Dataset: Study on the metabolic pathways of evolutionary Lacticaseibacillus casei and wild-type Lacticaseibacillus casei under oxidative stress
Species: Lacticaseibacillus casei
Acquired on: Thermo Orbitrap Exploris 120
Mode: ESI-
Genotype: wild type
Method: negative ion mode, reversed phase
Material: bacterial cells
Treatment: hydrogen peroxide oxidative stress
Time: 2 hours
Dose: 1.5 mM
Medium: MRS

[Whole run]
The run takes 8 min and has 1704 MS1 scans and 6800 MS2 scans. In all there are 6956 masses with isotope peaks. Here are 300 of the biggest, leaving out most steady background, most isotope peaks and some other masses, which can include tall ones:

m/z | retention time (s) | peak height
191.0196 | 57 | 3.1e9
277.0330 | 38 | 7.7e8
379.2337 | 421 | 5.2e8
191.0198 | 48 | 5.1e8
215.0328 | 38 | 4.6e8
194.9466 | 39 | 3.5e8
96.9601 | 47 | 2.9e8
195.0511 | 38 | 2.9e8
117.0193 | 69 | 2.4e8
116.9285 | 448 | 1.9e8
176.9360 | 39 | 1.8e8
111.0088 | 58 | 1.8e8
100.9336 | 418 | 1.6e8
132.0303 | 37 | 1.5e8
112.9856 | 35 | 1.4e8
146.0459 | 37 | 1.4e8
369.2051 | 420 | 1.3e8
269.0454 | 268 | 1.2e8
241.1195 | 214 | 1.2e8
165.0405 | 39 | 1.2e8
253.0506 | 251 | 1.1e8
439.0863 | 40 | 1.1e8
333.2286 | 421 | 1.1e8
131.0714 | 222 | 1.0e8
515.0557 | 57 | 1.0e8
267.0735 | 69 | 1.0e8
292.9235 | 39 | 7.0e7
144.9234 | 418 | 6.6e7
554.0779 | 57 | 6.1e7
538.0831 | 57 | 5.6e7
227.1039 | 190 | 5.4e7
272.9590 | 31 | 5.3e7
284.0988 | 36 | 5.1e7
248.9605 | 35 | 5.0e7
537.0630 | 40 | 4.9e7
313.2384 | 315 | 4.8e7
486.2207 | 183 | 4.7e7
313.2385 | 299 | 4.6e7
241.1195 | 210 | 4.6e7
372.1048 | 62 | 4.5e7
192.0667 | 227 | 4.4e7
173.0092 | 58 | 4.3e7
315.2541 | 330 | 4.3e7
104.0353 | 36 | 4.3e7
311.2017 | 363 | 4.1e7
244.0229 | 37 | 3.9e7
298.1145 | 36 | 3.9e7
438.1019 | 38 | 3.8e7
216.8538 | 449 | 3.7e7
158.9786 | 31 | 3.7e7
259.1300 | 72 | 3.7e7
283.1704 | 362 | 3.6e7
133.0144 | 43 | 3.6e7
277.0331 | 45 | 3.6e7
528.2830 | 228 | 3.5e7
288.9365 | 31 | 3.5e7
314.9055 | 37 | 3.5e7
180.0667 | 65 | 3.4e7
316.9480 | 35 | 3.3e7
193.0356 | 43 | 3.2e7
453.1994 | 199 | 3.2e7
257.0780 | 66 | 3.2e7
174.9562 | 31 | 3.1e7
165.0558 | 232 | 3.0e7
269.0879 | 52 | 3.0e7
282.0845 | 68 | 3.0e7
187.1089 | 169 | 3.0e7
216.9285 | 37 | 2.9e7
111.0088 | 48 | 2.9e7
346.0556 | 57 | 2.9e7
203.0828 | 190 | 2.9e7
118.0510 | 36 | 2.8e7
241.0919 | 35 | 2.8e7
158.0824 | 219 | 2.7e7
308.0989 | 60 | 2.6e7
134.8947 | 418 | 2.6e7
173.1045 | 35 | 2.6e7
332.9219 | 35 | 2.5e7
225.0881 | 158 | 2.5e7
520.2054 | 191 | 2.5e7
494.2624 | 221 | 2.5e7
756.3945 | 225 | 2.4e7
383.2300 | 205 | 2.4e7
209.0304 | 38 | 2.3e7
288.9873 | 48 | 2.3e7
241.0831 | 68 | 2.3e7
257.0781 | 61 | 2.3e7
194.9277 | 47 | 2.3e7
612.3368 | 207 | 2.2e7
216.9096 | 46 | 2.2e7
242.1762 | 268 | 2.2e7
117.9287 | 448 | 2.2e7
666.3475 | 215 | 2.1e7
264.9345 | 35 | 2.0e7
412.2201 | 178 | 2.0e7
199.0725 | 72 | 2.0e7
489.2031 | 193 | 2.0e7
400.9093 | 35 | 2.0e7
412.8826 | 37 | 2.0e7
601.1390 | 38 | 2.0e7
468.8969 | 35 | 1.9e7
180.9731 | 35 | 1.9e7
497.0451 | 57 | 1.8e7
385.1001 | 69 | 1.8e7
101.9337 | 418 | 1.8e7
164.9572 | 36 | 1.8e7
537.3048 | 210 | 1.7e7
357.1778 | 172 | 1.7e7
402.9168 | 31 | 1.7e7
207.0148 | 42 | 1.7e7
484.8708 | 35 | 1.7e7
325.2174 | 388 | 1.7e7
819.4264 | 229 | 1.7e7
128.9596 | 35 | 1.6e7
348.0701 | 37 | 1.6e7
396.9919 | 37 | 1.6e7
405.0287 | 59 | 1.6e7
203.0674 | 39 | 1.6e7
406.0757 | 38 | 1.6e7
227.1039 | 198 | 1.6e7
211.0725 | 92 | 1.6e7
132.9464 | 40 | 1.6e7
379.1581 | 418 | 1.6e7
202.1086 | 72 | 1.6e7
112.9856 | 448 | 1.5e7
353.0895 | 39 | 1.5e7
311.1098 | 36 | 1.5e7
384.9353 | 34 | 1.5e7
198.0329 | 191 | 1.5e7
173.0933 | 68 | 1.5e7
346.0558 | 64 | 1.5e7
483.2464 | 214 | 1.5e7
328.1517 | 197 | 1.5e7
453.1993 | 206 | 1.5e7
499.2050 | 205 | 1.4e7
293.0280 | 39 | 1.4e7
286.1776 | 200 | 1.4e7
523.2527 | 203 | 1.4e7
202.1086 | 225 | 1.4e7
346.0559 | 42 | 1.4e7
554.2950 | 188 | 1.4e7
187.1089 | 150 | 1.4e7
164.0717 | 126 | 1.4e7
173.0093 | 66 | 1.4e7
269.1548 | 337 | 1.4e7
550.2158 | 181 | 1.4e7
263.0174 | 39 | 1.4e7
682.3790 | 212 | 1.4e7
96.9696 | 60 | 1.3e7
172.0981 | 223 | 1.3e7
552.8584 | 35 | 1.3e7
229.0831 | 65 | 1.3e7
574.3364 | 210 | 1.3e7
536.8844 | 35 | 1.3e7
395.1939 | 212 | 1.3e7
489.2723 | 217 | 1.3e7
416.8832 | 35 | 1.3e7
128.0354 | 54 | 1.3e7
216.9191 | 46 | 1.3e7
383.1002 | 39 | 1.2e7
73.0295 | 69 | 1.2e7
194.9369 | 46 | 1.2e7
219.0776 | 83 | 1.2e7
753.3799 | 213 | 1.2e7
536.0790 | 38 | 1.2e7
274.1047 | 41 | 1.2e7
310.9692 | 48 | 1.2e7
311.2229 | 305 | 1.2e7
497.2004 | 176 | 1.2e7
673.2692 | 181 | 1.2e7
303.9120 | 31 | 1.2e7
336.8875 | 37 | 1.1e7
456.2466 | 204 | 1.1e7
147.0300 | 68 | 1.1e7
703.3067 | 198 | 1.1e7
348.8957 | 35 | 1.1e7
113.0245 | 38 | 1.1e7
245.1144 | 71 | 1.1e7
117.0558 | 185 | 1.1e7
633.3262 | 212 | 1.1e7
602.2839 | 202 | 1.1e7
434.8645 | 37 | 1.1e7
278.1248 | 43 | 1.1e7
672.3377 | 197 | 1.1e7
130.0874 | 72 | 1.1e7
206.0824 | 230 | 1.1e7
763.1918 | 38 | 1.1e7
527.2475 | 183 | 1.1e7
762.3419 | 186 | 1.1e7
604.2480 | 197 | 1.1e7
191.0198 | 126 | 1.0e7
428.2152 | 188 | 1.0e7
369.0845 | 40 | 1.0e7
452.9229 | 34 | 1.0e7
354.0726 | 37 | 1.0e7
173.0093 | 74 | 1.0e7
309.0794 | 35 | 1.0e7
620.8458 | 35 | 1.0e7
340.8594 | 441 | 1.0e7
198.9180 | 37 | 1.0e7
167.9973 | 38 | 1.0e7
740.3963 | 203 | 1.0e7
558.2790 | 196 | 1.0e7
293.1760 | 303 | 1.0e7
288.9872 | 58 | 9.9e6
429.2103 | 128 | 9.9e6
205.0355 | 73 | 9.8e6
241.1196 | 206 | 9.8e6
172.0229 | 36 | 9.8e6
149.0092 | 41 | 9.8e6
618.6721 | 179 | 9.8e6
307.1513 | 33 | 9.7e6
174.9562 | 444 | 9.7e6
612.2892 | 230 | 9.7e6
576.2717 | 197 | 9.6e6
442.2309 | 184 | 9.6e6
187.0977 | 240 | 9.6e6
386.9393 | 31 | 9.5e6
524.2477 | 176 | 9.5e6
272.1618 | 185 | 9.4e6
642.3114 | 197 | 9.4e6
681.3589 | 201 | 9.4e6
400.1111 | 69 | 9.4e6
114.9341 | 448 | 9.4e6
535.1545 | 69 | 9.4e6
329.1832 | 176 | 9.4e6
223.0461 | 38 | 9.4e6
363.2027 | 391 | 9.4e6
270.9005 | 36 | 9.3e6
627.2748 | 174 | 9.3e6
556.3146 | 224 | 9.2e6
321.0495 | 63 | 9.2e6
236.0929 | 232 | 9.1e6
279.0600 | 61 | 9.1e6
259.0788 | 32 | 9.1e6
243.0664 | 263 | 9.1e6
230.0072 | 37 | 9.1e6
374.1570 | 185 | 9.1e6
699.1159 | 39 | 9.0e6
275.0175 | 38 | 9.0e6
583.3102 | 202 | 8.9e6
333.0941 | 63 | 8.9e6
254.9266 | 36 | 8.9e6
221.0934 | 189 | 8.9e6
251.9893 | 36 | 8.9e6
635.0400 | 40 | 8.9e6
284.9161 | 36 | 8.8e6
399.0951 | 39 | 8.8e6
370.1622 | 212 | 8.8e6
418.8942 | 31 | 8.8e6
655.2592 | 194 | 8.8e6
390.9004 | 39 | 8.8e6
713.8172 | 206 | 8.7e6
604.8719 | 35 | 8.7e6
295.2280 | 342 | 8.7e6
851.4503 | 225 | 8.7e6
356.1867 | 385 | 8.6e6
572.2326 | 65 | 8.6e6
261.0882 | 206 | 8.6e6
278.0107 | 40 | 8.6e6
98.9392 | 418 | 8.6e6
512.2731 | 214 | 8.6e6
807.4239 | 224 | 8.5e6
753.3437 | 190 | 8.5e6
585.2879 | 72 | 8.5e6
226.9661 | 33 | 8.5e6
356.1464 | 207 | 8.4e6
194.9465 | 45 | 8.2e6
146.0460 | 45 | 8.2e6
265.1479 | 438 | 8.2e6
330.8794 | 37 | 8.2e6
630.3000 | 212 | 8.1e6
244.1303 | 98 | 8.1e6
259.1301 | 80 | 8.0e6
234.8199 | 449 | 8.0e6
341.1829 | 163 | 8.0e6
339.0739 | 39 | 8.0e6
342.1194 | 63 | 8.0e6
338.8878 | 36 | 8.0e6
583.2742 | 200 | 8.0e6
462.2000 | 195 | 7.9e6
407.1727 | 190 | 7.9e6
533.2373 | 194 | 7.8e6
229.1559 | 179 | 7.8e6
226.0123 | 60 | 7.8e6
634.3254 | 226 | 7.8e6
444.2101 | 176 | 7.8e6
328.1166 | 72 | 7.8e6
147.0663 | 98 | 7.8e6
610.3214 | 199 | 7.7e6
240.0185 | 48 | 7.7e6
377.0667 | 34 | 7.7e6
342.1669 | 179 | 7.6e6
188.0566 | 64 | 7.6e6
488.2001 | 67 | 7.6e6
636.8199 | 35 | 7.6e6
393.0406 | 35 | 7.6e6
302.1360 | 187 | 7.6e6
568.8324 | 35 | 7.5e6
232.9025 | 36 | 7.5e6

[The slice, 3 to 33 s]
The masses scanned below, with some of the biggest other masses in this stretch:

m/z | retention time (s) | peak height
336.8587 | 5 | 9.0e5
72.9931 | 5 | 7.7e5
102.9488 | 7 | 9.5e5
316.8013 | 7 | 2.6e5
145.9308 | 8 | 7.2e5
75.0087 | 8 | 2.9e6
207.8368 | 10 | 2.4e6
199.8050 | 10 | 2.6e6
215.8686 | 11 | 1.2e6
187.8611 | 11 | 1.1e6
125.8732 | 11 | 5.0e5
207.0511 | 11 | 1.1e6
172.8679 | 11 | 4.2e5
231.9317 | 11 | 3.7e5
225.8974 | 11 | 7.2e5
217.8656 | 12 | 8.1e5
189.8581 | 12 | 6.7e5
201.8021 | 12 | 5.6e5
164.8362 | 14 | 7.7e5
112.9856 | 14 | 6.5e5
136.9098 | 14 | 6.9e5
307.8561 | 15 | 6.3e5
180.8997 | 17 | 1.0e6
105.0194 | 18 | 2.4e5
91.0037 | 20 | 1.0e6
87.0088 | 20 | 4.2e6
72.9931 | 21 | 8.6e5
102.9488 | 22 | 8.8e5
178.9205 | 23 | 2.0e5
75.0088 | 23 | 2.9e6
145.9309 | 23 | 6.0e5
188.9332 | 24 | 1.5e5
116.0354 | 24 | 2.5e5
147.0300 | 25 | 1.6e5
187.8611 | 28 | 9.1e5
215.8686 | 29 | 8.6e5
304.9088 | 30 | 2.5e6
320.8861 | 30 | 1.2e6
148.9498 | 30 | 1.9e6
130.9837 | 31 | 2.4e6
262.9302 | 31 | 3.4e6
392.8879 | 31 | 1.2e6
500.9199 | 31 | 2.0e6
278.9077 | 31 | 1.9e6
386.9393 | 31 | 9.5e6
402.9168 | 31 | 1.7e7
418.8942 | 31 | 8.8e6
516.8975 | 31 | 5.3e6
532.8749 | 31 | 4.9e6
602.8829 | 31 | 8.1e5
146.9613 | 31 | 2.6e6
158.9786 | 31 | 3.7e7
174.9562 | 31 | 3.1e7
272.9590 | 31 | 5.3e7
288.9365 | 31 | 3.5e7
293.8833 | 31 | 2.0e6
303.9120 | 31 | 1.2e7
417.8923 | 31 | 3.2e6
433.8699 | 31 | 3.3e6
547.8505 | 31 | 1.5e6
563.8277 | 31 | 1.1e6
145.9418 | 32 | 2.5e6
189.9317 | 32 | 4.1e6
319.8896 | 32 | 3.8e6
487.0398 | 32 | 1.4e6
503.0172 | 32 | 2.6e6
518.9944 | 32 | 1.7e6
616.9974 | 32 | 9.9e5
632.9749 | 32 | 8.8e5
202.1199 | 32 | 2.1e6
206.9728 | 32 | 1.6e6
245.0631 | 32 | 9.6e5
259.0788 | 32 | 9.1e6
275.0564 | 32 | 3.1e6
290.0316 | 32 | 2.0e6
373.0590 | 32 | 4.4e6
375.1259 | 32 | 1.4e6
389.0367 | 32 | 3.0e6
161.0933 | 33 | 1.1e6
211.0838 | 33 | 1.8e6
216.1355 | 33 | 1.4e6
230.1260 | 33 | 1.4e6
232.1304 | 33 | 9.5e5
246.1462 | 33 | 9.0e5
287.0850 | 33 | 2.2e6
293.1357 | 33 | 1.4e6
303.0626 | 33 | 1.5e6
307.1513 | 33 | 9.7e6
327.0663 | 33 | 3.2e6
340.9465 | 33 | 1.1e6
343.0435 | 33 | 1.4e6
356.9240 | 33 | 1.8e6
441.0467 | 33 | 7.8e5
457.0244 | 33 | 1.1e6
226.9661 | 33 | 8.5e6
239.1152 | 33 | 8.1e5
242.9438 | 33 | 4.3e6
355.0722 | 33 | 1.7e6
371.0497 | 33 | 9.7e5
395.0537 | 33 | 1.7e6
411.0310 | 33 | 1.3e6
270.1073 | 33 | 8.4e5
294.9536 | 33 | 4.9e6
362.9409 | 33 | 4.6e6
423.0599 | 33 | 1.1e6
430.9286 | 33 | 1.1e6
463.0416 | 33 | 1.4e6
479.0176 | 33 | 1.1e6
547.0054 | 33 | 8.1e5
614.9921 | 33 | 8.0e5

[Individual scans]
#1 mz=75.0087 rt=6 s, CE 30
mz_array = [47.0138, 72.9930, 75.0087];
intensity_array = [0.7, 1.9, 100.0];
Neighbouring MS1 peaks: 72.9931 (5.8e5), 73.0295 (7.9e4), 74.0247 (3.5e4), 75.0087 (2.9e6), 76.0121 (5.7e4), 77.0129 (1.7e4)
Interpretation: Composition C2H3O3-; not identified further. May be an in-source fragment.

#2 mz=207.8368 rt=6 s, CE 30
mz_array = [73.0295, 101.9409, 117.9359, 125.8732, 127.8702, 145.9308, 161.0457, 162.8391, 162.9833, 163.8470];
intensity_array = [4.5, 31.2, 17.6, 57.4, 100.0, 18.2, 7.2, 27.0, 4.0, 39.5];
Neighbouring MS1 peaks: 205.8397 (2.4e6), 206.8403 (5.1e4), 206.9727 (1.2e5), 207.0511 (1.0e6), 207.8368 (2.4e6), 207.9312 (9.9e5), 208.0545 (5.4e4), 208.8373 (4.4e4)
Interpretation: Likely inorganic or metal-containing ion.

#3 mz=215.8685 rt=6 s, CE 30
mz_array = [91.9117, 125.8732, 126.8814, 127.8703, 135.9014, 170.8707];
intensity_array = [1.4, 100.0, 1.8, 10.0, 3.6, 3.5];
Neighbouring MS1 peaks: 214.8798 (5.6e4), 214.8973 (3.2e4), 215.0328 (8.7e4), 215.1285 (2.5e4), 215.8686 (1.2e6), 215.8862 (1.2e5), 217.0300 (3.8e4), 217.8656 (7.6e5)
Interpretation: Likely inorganic or metal-containing ion.

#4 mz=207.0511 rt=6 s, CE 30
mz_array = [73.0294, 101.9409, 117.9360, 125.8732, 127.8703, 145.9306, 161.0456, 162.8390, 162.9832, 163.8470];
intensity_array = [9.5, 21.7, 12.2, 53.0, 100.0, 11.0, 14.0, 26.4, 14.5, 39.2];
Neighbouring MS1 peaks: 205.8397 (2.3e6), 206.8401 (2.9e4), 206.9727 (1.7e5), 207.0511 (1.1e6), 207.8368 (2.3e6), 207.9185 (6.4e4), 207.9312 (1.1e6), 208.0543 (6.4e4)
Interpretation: Composition C7H11O7-; not identified further. Some main peaks are unassigned, so the spectrum may be mixed. The spectrum may be mixed.

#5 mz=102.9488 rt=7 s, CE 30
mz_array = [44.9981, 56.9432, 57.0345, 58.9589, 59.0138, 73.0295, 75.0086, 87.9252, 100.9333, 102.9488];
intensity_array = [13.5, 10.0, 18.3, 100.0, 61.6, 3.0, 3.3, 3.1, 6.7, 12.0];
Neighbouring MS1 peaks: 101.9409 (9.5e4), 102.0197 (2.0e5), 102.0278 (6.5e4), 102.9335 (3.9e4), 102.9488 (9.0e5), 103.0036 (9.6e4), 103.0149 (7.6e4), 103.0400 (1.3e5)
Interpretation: Neutral losses: CO2 to 58.9589. No confident formula. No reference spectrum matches.

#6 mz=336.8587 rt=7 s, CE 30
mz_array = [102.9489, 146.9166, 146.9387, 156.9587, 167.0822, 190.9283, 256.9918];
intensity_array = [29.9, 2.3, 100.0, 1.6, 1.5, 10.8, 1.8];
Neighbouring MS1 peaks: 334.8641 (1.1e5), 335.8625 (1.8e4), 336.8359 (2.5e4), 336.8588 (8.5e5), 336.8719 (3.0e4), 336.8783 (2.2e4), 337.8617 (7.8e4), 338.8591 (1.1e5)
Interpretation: Likely inorganic or metal-containing ion.

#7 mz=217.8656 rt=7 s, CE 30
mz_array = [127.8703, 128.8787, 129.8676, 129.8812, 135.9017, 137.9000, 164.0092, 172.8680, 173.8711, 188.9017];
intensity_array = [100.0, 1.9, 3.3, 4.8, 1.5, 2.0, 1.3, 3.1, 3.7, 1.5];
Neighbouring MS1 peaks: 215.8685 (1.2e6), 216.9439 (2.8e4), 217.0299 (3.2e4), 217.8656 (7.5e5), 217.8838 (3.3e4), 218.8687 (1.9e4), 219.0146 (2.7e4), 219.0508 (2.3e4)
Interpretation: Likely inorganic or metal-containing ion.

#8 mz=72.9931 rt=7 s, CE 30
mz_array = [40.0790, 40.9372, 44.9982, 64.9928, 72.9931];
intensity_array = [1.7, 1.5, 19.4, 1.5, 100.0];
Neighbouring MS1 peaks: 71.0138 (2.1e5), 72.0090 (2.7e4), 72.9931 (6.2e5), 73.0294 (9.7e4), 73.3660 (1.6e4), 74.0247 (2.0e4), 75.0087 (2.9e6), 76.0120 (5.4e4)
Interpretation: Composition C2HO3-; not identified further.
Peak assignments:
  44.9982: CHO2- (loss of CO)
  72.9931: precursor

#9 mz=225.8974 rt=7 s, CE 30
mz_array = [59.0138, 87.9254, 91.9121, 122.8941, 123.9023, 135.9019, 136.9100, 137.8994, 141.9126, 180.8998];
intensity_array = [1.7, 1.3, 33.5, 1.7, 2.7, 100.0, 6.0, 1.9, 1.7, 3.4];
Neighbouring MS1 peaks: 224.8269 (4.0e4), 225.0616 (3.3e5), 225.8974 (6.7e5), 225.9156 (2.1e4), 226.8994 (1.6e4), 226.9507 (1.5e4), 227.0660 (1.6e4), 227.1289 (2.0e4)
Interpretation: Likely inorganic or metal-containing ion.

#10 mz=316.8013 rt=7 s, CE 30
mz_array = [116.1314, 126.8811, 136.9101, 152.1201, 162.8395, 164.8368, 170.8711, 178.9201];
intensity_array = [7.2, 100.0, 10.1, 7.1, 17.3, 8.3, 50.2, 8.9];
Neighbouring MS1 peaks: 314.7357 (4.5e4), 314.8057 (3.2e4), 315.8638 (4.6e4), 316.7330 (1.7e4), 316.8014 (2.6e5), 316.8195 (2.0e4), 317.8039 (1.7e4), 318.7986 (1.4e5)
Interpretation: Likely inorganic or metal-containing ion.

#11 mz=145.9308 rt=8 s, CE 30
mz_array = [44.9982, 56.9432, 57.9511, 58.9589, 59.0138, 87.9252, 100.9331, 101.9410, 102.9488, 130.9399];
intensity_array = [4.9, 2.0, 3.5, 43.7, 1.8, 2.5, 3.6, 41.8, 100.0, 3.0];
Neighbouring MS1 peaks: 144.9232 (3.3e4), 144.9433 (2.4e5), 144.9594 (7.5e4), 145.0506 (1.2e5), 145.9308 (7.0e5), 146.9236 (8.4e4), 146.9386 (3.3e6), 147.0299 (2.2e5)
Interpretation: Likely inorganic or metal-containing ion.

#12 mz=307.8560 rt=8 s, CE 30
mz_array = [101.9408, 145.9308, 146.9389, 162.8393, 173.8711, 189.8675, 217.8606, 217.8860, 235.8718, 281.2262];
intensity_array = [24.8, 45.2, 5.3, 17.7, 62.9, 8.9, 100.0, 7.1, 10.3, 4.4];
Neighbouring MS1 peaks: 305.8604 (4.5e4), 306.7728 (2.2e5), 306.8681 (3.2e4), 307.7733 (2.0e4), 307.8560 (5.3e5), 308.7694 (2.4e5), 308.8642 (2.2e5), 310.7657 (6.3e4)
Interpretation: Likely inorganic or metal-containing ion.

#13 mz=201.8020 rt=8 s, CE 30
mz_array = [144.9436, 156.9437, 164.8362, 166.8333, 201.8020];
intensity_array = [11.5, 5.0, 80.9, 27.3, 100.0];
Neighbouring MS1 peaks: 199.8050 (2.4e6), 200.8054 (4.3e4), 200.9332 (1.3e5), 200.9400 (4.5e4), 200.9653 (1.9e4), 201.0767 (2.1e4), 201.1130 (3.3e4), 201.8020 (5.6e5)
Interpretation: Likely inorganic or metal-containing ion.

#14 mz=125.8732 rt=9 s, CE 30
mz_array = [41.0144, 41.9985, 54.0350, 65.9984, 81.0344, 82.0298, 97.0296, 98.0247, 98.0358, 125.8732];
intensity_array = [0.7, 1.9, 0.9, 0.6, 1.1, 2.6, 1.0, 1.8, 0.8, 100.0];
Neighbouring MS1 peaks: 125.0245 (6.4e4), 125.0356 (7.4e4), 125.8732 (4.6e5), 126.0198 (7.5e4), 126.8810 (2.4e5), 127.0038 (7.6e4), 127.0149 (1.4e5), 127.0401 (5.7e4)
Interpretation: No confident formula. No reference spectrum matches.

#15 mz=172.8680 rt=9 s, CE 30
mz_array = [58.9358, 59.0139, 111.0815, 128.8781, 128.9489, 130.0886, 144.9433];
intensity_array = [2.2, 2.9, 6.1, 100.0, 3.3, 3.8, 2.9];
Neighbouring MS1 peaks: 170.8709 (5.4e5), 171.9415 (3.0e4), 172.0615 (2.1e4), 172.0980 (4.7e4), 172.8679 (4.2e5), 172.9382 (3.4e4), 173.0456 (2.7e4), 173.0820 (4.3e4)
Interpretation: Likely inorganic or metal-containing ion.

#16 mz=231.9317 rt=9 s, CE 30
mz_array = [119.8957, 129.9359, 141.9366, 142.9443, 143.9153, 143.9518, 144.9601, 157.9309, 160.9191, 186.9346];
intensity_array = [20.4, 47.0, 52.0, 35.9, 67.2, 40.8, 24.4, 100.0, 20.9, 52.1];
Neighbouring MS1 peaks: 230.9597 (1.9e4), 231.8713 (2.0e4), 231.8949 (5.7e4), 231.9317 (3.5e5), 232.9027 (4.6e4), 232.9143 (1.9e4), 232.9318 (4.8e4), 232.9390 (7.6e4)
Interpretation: Likely inorganic or metal-containing ion.

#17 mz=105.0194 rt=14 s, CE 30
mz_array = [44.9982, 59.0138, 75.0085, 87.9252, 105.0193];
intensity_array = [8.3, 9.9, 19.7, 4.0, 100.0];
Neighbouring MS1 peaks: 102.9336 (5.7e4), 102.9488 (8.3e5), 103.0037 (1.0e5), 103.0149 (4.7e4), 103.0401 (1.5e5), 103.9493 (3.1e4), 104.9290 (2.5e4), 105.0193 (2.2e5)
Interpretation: Composition C3H5O4-; not identified further. Likely class: Organooxygen compounds.
Peak assignments:
  44.9982: CHO2- (loss of C2H4O2)
  59.0138: C2H3O2- (loss of CH2O2)
  75.0085: C2H3O3- (loss of CH2O)
  105.0193: precursor

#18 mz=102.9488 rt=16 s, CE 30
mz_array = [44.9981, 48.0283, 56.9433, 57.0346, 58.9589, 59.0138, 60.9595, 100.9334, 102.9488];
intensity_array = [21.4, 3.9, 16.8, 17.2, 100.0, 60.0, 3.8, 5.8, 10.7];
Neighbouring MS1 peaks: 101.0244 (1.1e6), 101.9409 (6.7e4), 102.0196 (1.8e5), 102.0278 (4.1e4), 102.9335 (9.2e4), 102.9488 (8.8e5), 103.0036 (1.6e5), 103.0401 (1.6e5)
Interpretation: Neutral losses: CO2 to 58.9589, CH2O2 to 56.9433. No confident formula. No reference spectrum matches.

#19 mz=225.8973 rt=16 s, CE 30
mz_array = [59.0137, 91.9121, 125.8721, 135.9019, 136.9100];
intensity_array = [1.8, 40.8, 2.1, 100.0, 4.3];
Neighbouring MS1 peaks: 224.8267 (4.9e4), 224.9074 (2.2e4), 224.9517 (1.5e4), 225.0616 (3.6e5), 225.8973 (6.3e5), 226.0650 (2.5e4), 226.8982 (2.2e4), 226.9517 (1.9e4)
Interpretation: Likely inorganic or metal-containing ion.

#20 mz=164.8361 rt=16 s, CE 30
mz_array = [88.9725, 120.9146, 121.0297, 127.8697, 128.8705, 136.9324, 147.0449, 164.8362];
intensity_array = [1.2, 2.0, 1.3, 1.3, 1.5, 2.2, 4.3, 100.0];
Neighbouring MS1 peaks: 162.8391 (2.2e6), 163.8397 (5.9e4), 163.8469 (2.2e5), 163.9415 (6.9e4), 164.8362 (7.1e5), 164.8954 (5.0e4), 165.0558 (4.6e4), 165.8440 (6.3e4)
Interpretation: Likely inorganic or metal-containing ion.

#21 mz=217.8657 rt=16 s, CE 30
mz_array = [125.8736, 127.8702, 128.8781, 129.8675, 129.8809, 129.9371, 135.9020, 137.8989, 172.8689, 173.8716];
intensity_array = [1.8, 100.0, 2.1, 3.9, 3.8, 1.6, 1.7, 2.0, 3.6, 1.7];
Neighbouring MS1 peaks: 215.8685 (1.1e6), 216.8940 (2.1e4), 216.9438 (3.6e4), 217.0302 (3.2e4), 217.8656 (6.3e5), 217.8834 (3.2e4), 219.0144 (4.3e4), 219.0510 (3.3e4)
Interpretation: Likely inorganic or metal-containing ion.

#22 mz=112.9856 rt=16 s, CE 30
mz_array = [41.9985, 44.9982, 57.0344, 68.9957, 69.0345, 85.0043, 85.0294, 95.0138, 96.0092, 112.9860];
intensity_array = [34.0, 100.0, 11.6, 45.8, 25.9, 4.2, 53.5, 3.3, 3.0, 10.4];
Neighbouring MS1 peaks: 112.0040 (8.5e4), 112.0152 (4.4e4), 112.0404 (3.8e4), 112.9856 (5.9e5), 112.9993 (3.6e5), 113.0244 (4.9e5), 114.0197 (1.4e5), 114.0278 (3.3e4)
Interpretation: Composition C2F3O2-; not identified further. Some main peaks are unassigned, so the spectrum may be mixed. The spectrum may be mixed.

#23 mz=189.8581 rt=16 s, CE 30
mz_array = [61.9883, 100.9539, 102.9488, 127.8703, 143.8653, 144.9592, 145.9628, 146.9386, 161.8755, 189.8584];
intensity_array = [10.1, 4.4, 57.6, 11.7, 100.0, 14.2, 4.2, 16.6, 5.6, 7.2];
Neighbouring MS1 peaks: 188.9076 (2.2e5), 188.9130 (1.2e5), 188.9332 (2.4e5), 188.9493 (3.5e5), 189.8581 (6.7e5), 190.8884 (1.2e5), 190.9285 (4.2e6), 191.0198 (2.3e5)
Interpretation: Likely inorganic or metal-containing ion.

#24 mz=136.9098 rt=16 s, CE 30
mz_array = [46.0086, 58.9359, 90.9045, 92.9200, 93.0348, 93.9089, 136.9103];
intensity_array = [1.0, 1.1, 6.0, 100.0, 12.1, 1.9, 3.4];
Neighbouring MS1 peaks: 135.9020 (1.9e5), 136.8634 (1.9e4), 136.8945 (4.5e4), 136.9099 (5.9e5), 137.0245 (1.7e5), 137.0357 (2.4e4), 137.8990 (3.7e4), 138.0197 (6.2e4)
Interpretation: Neutral losses: CO2 to 92.9200. No confident formula. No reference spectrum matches.

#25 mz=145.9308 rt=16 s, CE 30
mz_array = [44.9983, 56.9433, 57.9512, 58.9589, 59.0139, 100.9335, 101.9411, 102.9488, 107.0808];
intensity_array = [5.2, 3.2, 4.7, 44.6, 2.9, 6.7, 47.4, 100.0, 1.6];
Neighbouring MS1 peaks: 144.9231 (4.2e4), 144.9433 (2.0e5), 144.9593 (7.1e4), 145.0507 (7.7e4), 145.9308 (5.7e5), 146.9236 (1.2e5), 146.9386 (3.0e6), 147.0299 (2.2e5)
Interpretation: Likely inorganic or metal-containing ion.

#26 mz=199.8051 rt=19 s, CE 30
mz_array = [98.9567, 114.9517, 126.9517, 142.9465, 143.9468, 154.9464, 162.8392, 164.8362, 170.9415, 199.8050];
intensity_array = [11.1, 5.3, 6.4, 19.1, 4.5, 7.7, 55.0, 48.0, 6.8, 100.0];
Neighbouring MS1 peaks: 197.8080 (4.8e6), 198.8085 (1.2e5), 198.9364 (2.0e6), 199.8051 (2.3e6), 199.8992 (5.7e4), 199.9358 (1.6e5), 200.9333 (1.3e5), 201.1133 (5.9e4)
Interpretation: Likely inorganic or metal-containing ion.

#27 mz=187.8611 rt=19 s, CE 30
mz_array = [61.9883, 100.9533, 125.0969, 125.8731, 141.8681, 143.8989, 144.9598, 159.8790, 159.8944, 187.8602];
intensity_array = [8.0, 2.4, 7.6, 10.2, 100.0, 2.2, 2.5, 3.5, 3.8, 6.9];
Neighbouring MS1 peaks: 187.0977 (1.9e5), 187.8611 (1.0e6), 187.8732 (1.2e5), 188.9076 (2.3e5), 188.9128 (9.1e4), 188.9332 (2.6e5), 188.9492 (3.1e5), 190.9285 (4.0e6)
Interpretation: Likely inorganic or metal-containing ion.

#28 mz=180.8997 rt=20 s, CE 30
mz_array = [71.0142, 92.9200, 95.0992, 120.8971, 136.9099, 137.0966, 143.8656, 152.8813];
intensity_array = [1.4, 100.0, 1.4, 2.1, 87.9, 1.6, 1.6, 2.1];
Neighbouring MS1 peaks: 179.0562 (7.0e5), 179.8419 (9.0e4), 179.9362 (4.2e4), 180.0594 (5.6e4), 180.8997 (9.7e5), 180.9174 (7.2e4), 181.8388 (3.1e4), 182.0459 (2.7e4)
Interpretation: Likely inorganic or metal-containing ion.

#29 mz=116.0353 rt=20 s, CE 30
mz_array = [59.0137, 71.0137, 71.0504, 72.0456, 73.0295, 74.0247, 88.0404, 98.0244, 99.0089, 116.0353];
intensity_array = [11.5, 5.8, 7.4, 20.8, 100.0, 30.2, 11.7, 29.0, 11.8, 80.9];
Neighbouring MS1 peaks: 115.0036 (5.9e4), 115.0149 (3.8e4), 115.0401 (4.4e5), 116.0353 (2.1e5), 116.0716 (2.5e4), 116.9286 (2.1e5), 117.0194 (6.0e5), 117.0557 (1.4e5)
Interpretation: C4H6NO3-; most likely C4H7NO3 as [M-H]-. No structure assigned.
Peak assignments:
  59.0137: C2H3O2- (loss of C2H3NO)
  71.0137: C3H3O2- (loss of CH3NO)
  72.0456: C3H6NO- (loss of CO2)
  73.0295: C3H5O2- (loss of HNCO)
  74.0247: C2H4NO2- (loss of C2H2O)
  88.0404: C3H6NO2- (loss of CO)
  98.0244: C4H4NO2- (loss of H2O)
  99.0089: C4H3O3- (loss of NH3)
  116.0353: precursor
Possible structures for C4H7NO3 [M-H]- (probability):
  0.10 Succinamic acid, NC(=O)CCC(=O)O
  0.90 other

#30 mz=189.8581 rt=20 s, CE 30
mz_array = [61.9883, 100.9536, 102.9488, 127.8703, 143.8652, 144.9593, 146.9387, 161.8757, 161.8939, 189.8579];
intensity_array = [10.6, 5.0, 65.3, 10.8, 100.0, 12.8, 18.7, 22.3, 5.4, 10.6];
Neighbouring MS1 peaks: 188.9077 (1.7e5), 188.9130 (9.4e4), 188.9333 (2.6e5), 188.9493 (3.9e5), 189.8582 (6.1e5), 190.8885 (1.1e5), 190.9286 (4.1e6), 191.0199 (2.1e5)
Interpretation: Likely inorganic or metal-containing ion.

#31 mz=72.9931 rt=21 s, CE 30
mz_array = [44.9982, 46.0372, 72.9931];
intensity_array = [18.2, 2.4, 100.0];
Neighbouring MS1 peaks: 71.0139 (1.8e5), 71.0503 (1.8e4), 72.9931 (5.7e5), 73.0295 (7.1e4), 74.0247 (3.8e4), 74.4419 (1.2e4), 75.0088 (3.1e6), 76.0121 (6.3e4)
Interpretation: Composition C2HO3-; not identified further.
Peak assignments:
  44.9982: CHO2- (loss of CO)
  72.9931: precursor

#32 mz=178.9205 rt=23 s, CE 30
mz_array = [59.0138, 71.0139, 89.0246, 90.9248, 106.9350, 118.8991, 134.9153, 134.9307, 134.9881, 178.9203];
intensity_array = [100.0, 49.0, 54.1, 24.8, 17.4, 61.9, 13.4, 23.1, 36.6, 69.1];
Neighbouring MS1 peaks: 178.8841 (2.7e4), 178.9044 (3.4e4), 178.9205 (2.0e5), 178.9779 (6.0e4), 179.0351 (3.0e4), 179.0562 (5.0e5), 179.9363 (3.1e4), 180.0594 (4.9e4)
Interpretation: Neutral losses: C2H4O2 to 118.8991. No confident formula. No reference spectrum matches. The spectrum may be mixed.

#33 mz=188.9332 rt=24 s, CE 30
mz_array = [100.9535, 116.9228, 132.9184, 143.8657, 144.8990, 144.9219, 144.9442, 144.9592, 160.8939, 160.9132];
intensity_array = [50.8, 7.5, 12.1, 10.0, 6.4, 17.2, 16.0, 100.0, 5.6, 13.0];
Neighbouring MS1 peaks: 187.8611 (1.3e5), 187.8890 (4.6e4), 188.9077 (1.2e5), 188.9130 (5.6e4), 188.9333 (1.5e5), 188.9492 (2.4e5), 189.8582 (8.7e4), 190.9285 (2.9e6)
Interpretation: Likely inorganic or metal-containing ion. The spectrum may be mixed.

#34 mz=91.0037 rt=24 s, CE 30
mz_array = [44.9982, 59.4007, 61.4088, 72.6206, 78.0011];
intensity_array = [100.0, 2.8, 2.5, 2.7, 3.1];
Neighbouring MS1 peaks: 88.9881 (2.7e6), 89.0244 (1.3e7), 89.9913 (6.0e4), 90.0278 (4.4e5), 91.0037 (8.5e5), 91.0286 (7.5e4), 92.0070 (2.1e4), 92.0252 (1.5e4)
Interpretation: Composition C2H3O4-; not identified further. This scan alone may not settle the call.
Peak assignments:
  44.9982: CHO2- (loss of CH2O2)

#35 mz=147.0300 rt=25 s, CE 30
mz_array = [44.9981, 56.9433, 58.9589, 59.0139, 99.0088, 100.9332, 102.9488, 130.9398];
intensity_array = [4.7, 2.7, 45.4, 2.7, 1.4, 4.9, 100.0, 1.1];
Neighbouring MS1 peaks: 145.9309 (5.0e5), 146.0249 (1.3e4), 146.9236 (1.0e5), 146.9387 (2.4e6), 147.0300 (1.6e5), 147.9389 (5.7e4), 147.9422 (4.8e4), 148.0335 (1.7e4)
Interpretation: Composition C5H7O5-; not identified further. Some main peaks are unassigned, so the spectrum may be mixed. The spectrum may be mixed.

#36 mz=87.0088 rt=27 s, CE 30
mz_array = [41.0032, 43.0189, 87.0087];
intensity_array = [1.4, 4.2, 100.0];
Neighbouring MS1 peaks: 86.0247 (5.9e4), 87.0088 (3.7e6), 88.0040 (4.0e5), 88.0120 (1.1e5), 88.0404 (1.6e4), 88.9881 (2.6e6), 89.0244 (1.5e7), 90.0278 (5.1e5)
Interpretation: Composition C3H3O3-; not identified further.
Peak assignments:
  41.0032: C2HO- (loss of CH2O2)
  43.0189: C2H3O- (loss of CO2)
  87.0087: precursor

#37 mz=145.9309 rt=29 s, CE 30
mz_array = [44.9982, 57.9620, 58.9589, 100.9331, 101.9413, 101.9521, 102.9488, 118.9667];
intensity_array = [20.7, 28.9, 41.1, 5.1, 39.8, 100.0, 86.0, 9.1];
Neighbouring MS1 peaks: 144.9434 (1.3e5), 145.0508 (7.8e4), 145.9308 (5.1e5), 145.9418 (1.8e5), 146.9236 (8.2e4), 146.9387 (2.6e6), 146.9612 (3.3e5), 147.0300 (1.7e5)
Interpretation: Likely inorganic or metal-containing ion.

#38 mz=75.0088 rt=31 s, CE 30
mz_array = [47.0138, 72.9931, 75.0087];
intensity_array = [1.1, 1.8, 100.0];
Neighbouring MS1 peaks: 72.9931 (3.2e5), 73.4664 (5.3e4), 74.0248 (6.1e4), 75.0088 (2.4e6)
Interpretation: Composition C2H3O3-; not identified further. May be an in-source fragment.

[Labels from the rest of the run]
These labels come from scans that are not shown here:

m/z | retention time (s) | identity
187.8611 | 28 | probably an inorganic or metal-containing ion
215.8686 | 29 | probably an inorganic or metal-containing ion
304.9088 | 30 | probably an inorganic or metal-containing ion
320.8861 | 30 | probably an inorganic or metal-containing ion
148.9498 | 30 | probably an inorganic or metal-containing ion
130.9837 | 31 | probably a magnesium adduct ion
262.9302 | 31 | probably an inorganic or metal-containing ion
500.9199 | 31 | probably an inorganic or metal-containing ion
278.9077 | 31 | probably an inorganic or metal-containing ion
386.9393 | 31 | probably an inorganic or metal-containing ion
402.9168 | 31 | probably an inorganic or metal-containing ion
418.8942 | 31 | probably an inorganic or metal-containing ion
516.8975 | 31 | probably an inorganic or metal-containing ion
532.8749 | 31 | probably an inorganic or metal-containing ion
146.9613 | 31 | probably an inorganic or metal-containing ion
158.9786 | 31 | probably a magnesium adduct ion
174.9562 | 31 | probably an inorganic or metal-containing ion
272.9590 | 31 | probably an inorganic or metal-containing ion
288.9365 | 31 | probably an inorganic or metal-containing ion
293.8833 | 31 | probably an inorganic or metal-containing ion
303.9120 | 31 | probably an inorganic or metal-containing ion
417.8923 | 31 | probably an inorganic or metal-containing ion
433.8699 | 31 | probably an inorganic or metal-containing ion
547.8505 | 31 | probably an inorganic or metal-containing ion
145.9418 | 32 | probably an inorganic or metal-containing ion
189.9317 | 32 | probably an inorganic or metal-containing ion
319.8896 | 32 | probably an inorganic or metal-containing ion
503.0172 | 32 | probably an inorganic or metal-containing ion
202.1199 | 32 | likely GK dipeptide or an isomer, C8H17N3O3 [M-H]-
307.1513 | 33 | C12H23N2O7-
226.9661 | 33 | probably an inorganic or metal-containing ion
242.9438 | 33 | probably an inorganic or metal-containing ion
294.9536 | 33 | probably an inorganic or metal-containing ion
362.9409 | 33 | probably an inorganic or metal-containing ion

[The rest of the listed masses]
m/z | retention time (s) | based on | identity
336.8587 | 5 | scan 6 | probably an inorganic or metal-containing ion
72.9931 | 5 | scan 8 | C2HO3-
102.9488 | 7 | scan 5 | unassigned
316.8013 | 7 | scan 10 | probably an inorganic or metal-containing ion
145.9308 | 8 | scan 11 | probably an inorganic or metal-containing ion
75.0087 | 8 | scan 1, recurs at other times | probably C2H3O3- (perhaps background, or a peak's tail)
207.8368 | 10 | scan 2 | probably an inorganic or metal-containing ion
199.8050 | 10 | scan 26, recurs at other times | probably an inorganic or metal-containing ion (perhaps background, or a peak's tail)
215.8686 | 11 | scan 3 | probably an inorganic or metal-containing ion
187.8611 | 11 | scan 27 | probably an inorganic or metal-containing ion
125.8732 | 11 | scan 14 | unassigned
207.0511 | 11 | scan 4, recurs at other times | probably C7H11O7- (the spectrum may be mixed) (perhaps background, or a peak's tail)
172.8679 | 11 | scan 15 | probably an inorganic or metal-containing ion
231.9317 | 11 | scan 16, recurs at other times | probably an inorganic or metal-containing ion (perhaps background, or a peak's tail)
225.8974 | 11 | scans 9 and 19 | probably an inorganic or metal-containing ion
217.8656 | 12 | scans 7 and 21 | probably an inorganic or metal-containing ion
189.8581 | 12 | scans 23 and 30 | probably an inorganic or metal-containing ion
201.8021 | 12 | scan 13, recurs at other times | probably an inorganic or metal-containing ion (perhaps background, or a peak's tail)
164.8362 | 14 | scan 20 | probably an inorganic or metal-containing ion
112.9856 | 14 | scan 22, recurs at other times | probably C2F3O2- (the spectrum may be mixed) (perhaps background, or a peak's tail)
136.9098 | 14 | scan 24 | unassigned
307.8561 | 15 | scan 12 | probably an inorganic or metal-containing ion
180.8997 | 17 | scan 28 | probably an inorganic or metal-containing ion
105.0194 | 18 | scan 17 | C3H5O4-
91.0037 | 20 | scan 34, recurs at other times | probably C2H3O4- (perhaps background, or a peak's tail)
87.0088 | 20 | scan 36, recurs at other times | C3H3O3- (perhaps background, or a peak's tail)
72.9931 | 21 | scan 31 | C2HO3-
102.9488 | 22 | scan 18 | unassigned
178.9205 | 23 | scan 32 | unassigned
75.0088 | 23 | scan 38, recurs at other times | probably C2H3O3- (perhaps background, or a peak's tail)
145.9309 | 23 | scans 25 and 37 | probably an inorganic or metal-containing ion
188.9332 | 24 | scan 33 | probably an inorganic or metal-containing ion
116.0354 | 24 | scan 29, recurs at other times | probably C4H7NO3 [M-H]- (perhaps background, or a peak's tail)
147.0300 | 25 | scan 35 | probably C5H7O5- (the spectrum may be mixed)
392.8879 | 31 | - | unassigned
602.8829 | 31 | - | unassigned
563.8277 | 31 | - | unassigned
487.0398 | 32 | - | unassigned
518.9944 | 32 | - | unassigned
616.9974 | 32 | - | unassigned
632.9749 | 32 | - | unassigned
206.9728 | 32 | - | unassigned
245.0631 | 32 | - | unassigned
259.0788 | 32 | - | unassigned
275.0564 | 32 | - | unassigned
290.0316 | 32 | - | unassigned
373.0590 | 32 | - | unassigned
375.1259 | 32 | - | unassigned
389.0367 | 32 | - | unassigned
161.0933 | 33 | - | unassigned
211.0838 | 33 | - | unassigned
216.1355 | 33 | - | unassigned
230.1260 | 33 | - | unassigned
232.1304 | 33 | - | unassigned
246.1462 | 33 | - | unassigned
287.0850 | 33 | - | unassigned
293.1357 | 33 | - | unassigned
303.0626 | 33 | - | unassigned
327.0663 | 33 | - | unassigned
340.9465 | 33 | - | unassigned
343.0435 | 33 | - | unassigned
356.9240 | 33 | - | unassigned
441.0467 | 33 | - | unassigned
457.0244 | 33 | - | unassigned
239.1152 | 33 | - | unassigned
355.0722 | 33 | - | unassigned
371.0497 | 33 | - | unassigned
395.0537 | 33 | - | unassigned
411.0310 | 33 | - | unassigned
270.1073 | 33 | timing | probably [M-H+HCOONa]- of the molecule that gives 202.1199 (likely GK dipeptide or an isomer)
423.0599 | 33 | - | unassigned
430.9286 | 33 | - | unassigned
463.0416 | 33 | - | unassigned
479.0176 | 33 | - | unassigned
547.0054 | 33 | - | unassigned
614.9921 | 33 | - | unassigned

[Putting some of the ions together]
- At 32 s, 2 masses probably come from one molecule, likely GK dipeptide or an isomer (C8H17N3O3): 202.1199 [M-H]- and 270.1073 [M-H+HCOONa]-.